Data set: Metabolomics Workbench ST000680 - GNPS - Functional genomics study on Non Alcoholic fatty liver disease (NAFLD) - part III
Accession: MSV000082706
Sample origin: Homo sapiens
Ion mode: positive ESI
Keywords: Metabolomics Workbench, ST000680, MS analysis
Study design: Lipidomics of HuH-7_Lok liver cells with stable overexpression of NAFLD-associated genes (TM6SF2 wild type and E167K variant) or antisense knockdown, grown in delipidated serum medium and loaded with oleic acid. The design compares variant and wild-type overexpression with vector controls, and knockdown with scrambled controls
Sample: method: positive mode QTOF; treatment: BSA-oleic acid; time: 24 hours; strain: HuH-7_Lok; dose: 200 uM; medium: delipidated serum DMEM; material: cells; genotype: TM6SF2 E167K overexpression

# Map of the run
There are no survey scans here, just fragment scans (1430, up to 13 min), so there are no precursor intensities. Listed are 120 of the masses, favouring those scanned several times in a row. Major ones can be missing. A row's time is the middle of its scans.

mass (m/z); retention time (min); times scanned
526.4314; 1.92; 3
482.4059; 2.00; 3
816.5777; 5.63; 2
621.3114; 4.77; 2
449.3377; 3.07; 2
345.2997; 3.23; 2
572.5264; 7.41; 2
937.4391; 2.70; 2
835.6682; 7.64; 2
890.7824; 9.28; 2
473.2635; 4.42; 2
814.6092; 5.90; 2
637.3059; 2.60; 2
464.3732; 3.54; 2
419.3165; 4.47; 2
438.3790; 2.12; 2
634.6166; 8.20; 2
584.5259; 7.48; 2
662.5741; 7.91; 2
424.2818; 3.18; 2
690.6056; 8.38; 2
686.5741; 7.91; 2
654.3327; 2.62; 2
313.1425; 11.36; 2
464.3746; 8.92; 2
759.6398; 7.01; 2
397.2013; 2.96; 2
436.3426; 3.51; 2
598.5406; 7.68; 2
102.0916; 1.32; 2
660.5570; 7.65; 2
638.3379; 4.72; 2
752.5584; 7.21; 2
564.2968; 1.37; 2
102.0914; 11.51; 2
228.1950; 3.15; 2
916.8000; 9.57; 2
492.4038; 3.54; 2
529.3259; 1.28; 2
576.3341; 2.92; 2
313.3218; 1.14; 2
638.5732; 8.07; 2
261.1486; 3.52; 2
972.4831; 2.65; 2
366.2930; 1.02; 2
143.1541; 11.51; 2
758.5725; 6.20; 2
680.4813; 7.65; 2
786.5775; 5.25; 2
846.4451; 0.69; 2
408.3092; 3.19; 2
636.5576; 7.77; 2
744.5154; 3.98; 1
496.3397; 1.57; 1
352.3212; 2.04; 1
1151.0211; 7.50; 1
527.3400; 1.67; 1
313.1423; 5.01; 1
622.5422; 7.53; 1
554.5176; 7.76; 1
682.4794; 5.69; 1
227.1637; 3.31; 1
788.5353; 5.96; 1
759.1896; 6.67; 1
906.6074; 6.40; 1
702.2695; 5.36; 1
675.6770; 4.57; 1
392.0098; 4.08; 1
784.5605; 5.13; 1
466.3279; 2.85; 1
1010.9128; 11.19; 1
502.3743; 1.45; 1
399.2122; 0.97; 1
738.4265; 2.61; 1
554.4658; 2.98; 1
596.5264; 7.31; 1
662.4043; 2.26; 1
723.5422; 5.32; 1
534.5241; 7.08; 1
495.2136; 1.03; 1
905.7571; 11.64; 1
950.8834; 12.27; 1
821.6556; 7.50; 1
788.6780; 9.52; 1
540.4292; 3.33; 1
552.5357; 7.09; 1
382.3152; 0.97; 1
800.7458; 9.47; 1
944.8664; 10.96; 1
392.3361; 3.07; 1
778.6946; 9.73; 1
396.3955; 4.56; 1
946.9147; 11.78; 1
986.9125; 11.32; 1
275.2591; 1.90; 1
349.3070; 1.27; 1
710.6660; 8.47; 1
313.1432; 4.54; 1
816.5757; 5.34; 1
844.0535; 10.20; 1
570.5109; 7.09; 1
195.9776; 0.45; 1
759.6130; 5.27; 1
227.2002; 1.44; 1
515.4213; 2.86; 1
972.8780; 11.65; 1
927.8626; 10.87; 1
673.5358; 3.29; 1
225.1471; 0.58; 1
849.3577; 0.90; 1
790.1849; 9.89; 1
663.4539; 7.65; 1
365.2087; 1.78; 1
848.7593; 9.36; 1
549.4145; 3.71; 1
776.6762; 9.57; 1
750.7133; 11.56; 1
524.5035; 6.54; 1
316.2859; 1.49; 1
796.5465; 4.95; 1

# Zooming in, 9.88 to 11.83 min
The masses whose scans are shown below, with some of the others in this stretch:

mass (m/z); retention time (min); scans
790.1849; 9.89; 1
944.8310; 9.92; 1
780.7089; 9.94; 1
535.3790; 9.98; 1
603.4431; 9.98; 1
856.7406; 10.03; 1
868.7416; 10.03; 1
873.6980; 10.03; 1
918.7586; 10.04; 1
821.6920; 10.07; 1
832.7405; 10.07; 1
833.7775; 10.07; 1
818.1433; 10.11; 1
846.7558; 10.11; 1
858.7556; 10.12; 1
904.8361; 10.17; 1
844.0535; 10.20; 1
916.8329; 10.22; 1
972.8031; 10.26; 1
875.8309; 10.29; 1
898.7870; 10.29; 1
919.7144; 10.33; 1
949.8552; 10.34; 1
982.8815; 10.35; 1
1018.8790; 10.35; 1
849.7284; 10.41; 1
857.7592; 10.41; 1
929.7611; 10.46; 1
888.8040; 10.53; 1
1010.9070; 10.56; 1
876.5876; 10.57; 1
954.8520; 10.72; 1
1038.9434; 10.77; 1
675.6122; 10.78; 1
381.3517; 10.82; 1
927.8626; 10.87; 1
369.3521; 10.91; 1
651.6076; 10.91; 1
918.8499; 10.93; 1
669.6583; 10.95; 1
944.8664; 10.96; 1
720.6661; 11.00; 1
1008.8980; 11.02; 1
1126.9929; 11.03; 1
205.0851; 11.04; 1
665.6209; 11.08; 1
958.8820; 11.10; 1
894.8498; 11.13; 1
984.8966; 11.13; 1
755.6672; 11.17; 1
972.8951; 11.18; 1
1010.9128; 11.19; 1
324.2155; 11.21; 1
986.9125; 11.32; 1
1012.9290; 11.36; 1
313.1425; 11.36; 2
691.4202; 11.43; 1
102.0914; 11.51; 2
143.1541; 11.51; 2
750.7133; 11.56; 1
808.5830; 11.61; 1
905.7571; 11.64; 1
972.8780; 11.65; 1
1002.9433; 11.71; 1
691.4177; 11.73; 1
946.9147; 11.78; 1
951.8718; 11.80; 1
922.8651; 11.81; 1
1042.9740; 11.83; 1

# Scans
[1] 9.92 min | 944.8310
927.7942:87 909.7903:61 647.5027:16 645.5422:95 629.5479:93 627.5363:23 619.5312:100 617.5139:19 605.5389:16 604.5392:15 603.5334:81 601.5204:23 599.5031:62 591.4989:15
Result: Likely formula C59H106O7 ([M+NH4]+, ion C59H110NO7+). Estimated probability 0.96.
Annotated peaks:
- 591.4989 = C37H67O5+
- 599.5031 = C39H67O4+
- 601.5204 = C39H69O4+
- 603.5334 = C39H71O4+
- 617.5139 = C39H69O5+
- 619.5312 = C39H71O5+
- 627.5363 = C41H71O4+
- 629.5479 = C41H73O4+
- 645.5422 = C41H73O5+
- 909.7903 = C59H105O6+ (loss of H2O + NH3)

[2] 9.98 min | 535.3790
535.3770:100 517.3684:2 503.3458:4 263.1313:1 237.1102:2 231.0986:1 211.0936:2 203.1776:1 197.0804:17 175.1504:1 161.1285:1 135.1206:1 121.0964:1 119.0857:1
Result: Precursor loses H2O to 517.3684. Fragments with one fitting formula: 121.0964 C4H13N2O2+, 119.0857 C9H11+.

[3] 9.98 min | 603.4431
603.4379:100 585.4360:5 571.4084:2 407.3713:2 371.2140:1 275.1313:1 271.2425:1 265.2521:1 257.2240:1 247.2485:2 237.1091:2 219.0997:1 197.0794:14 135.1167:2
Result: Fragments with one fitting formula: 135.1167 C10H15+.

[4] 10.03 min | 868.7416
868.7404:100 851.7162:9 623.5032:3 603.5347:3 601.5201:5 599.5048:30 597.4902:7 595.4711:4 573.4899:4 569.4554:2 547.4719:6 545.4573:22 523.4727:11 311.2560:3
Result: triacylglycerol; TG 52:6; C55H94O6; [M+NH4]+.
Annotated peaks:
- 523.4727 = C33H63O4+
- 545.4573 = C35H61O4+
- 547.4719 = C35H63O4+
- 569.4554 = C37H61O4+
- 573.4899 = C37H65O4+
- 595.4711 = C39H63O4+
- 597.4902 = C39H65O4+
- 599.5048 = C39H67O4+
- 601.5201 = C39H69O4+
- 603.5347 = C39H71O4+
- 623.5032 = C41H67O4+
- 851.7162 = C55H95O6+ (loss of NH3)
- 868.7404 = precursor

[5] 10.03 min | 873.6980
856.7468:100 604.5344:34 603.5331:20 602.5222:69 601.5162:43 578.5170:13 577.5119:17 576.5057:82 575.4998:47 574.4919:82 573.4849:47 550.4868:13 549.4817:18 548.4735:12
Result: Appears at about the same time as scan 4, and the two masses fit one molecule, C55H94O6, as [M+NH4]+ there and [M+Na]+ here. The ion is then C55H94NaO6+.
Annotated peaks:
- 575.4998 = C35H68NaO4+

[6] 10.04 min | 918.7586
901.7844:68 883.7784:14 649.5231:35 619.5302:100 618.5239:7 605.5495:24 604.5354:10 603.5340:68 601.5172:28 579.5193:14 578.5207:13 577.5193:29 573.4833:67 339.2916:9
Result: Likely formula C59H96O6 ([M+NH4]+, ion C59H100NO6+). Estimated probability 0.89.
Annotated peaks:
- 577.5193 = C37H69O4+
- 601.5172 = C39H69O4+
- 603.5340 = C39H71O4+
- 605.5495 = C39H73O4+
- 618.5239 = C42H68NO2+
- 619.5302 = C39H71O5+
- 649.5231 = C43H69O4+

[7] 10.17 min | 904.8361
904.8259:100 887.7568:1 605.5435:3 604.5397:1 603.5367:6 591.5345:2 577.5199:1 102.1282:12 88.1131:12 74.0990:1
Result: The ion is C57H110NO6+. Estimated probability 0.97.
Annotated peaks:
- 577.5199 = C37H69O4+
- 591.5345 = C38H71O4+
- 603.5367 = C39H71O4+
- 904.8259 = precursor

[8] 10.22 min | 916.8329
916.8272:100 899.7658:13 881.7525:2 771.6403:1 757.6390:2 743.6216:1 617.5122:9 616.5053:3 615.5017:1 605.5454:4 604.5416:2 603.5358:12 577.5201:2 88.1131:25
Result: The ion is C58H110NO6+. Estimated probability 0.98.
Annotated peaks:
- 577.5201 = C37H69O4+
- 603.5358 = C39H71O4+
- 616.5053 = C39H68O5+•
- 617.5122 = C39H69O5+
- 916.8272 = precursor

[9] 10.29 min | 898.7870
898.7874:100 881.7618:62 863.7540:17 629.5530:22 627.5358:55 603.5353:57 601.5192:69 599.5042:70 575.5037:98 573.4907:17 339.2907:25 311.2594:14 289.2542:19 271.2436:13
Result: triacylglycerol; TG 54:5; C57H100O6; [M+NH4]+. Sum composition; the individual chains are not resolved.
Annotated peaks:
- 271.2436 = C20H31+
- 289.2542 = C20H33O+
- 311.2594 = C19H35O3+
- 339.2907 = C21H39O3+
- 573.4907 = C37H65O4+
- 575.5037 = C37H67O4+
- 599.5042 = C39H67O4+
- 601.5192 = C39H69O4+
- 603.5353 = C39H71O4+
- 627.5358 = C41H71O4+
- 629.5530 = C41H73O4+
- 863.7540 = C57H99O5+ (loss of H2O + NH3)
- 881.7618 = C57H101O6+ (loss of NH3)
- 898.7874 = precursor

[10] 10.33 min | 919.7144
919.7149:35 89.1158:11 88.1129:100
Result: Elutes with scan 9, and the two masses fit one molecule, C57H100O6, as [M+NH4]+ there and [M+K]+ here. So this ion is probably C57H100KO6+.

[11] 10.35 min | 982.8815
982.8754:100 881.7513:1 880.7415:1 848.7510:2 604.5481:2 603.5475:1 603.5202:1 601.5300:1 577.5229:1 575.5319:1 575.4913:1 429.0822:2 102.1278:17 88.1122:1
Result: Ion formula probably C63H116NO6+. Estimated probability 0.75.
Annotated peaks:
- 604.5481 = C35H74NO6+
- 982.8754 = precursor

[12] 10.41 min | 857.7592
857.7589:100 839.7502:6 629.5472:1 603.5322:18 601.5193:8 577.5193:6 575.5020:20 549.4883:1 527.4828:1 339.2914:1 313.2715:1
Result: Ion formula probably C55H101O6+.
Annotated peaks:
- 339.2914 = C21H39O3+
- 527.4828 = C36H63O2+
- 575.5020 = C37H67O4+
- 577.5193 = C37H69O4+
- 601.5193 = C39H69O4+
- 603.5322 = C39H71O4+
- 629.5472 = C41H73O4+
- 839.7502 = C55H99O5+ (loss of H2O)
- 857.7589 = precursor

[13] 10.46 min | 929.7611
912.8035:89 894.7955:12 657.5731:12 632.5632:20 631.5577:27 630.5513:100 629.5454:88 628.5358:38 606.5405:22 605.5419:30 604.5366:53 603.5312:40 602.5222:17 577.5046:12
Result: The ion is C59H102NaO6+. This ion alone may not settle the call.

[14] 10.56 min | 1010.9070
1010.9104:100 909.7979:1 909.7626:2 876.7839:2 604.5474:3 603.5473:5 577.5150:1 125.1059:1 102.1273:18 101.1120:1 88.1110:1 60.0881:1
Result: Ion formula probably C65H120NO6+. A better scan would help confirm this. Estimated probability 0.79.

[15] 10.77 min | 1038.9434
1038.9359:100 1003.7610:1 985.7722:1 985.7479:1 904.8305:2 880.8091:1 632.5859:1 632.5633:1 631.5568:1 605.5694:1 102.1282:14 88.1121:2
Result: Ion formula probably C67H124NO6+. Estimated probability 0.51.
Annotated peaks:
- 605.5694 = C43H73O+
- 632.5633 = C40H74NO4+
- 632.5859 = C37H78NO6+
- 880.8091 = C58H106NO4+ (loss of C9H18O2)
- 904.8305 = C57H110NO6+ (loss of C10H14)
- 1038.9359 = precursor

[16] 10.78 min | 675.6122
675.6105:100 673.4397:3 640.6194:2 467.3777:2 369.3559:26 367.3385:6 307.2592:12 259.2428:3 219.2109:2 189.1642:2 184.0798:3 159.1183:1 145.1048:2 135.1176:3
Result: Ion formula probably C47H79O2+. A better scan would help confirm this.

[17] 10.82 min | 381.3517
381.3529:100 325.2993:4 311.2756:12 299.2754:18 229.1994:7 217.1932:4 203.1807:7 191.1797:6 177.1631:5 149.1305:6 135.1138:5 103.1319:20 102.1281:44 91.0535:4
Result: Fragments with one fitting formula: 102.1281 C6H16N+, 91.0535 C7H7+.

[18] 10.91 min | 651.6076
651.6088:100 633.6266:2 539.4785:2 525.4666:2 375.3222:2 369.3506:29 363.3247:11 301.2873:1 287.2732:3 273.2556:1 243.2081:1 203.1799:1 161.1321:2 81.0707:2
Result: Tentatively the lipid CE 18:1 (C45H78O2, [M+H]+). Estimated probability 0.58.
Annotated peaks:
- 81.0707 = C6H9+
- 161.1321 = C12H17+
- 203.1799 = C15H23+
- 287.2732 = C21H35+
- 363.3247 = C24H43O2+
- 369.3506 = C27H45+
- 525.4666 = C36H61O2+ (loss of C9H18)
- 651.6088 = precursor

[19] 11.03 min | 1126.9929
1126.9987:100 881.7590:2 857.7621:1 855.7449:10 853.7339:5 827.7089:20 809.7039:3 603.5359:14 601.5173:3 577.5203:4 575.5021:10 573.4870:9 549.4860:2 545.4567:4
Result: Ion formula probably C71H132NO8+.

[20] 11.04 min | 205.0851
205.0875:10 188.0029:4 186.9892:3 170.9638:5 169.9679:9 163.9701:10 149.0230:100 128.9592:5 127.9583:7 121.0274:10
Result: Likely Monobutyl phthalate, CCCCOC(=O)c1ccccc1C(=O)O or a close isomer (C12H14O4, [M+H-H2O]+). Estimated probability 0.83.
Structure candidates for C12H14O4 [M+H-H2O]+, most likely first:
- 39% Monobutyl phthalate, CCCCOC(=O)c1ccccc1C(=O)O
- 61% other
Annotated peaks:
- 149.0230 = C8H5O3+ (loss of C4H8)
- 205.0875 = precursor

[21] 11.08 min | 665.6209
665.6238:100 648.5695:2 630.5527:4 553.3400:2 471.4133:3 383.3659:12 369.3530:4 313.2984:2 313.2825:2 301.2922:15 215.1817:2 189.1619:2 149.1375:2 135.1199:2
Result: Ion formula probably C46H81O2+. A better scan would help confirm this.

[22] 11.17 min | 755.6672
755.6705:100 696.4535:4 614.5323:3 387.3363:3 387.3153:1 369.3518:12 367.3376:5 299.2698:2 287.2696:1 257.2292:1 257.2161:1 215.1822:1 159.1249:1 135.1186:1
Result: Unassigned.

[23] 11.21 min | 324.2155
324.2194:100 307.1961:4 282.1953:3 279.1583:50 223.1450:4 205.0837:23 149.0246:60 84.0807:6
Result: Precursor loses C2H7N to 279.1583. Fragments with one fitting formula: 84.0807 C5H10N+.

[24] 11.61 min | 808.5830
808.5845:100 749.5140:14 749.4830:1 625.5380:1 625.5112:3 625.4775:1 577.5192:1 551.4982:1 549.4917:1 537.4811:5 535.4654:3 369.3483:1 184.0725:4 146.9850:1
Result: Ion formula probably C44H84NNaO8P+. Estimated probability 0.79.
Annotated peaks:
- 146.9850 = C4H4O4P+
- 808.5845 = precursor

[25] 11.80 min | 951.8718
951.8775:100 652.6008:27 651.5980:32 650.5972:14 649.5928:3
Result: The ion is C61H116NaO5+. Estimated probability 0.96. Likely class: Glycerolipids. This ion alone may not settle the call.
Annotated peaks:
- 649.5928 = C43H78NaO2+
- 650.5972 = C43H79NaO2+•
- 951.8775 = precursor

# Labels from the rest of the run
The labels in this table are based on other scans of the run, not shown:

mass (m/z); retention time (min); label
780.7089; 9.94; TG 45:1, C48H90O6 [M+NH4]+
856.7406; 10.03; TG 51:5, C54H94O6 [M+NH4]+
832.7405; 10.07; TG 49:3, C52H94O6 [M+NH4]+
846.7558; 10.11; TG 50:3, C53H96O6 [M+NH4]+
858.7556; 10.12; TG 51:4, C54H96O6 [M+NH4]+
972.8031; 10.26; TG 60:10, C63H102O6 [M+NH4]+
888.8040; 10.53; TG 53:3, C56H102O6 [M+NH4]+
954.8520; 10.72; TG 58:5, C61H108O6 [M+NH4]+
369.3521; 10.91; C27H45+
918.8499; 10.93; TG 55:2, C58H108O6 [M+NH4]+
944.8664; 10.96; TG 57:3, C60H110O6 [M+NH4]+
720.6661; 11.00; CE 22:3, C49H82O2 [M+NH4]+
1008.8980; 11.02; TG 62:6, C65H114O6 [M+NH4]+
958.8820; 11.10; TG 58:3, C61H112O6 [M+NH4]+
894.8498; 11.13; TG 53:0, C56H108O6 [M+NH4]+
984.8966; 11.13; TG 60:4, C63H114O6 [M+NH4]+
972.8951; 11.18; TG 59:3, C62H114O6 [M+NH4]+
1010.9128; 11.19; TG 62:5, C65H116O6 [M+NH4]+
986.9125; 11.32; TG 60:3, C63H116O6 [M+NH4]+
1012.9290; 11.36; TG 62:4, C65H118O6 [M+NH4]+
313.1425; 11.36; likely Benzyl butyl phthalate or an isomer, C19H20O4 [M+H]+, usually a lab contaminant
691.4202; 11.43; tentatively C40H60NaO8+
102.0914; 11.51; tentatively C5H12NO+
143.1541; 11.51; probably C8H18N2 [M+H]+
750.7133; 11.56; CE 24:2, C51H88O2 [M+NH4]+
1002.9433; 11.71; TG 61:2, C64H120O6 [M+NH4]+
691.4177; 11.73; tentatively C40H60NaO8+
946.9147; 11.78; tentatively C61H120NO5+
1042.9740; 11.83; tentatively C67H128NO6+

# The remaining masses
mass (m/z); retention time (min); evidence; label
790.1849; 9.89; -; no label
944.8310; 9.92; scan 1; probably C59H106O7 [M+NH4]+
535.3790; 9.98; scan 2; no label
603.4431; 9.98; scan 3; no label
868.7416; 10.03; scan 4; TG 52:6, C55H94O6 [M+NH4]+
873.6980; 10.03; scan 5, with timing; probably [M+Na]+ of the molecule that gives 868.7416 (TG 52:6)
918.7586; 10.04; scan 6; probably C59H96O6 [M+NH4]+
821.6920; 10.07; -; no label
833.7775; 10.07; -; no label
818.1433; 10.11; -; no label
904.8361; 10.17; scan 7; C57H110NO6+
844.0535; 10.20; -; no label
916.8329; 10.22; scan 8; C58H110NO6+
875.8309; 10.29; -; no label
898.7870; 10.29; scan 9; TG 54:5, C57H100O6 [M+NH4]+
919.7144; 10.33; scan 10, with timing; probably [M+K]+ of the molecule that gives 898.7870 (TG 54:5)
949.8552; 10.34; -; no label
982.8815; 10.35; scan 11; tentatively C63H116NO6+
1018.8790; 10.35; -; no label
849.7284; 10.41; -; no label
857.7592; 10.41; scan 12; tentatively C55H101O6+
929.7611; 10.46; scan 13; probably C59H102NaO6+
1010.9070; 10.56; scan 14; tentatively C65H120NO6+
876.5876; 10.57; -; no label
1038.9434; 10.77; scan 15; tentatively C67H124NO6+
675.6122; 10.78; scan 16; tentatively C47H79O2+
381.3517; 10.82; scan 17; no label
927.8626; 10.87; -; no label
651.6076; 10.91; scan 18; tentatively CE 18:1, C45H78O2 [M+H]+
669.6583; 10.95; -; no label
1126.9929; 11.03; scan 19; tentatively C71H132NO8+
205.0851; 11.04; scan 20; likely Monobutyl phthalate or an isomer, C12H14O4 [M+H-H2O]+, usually a lab contaminant
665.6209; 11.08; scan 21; tentatively C46H81O2+
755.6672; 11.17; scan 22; no label
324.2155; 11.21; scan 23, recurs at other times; no label (perhaps background, or a peak's tail)
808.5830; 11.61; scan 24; tentatively C44H84NNaO8P+
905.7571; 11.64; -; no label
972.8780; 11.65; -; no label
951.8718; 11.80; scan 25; probably C61H116NaO5+
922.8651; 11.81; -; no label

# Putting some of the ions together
- At 10.03 min, 2 masses probably come from one molecule, TG 52:6 (C55H94O6): 868.7416 [M+NH4]+ and 873.6980 [M+Na]+.
- At 10.29 min, 2 masses probably come from one molecule, TG 54:5 (C57H100O6): 898.7870 [M+NH4]+ and 919.7144 [M+K]+.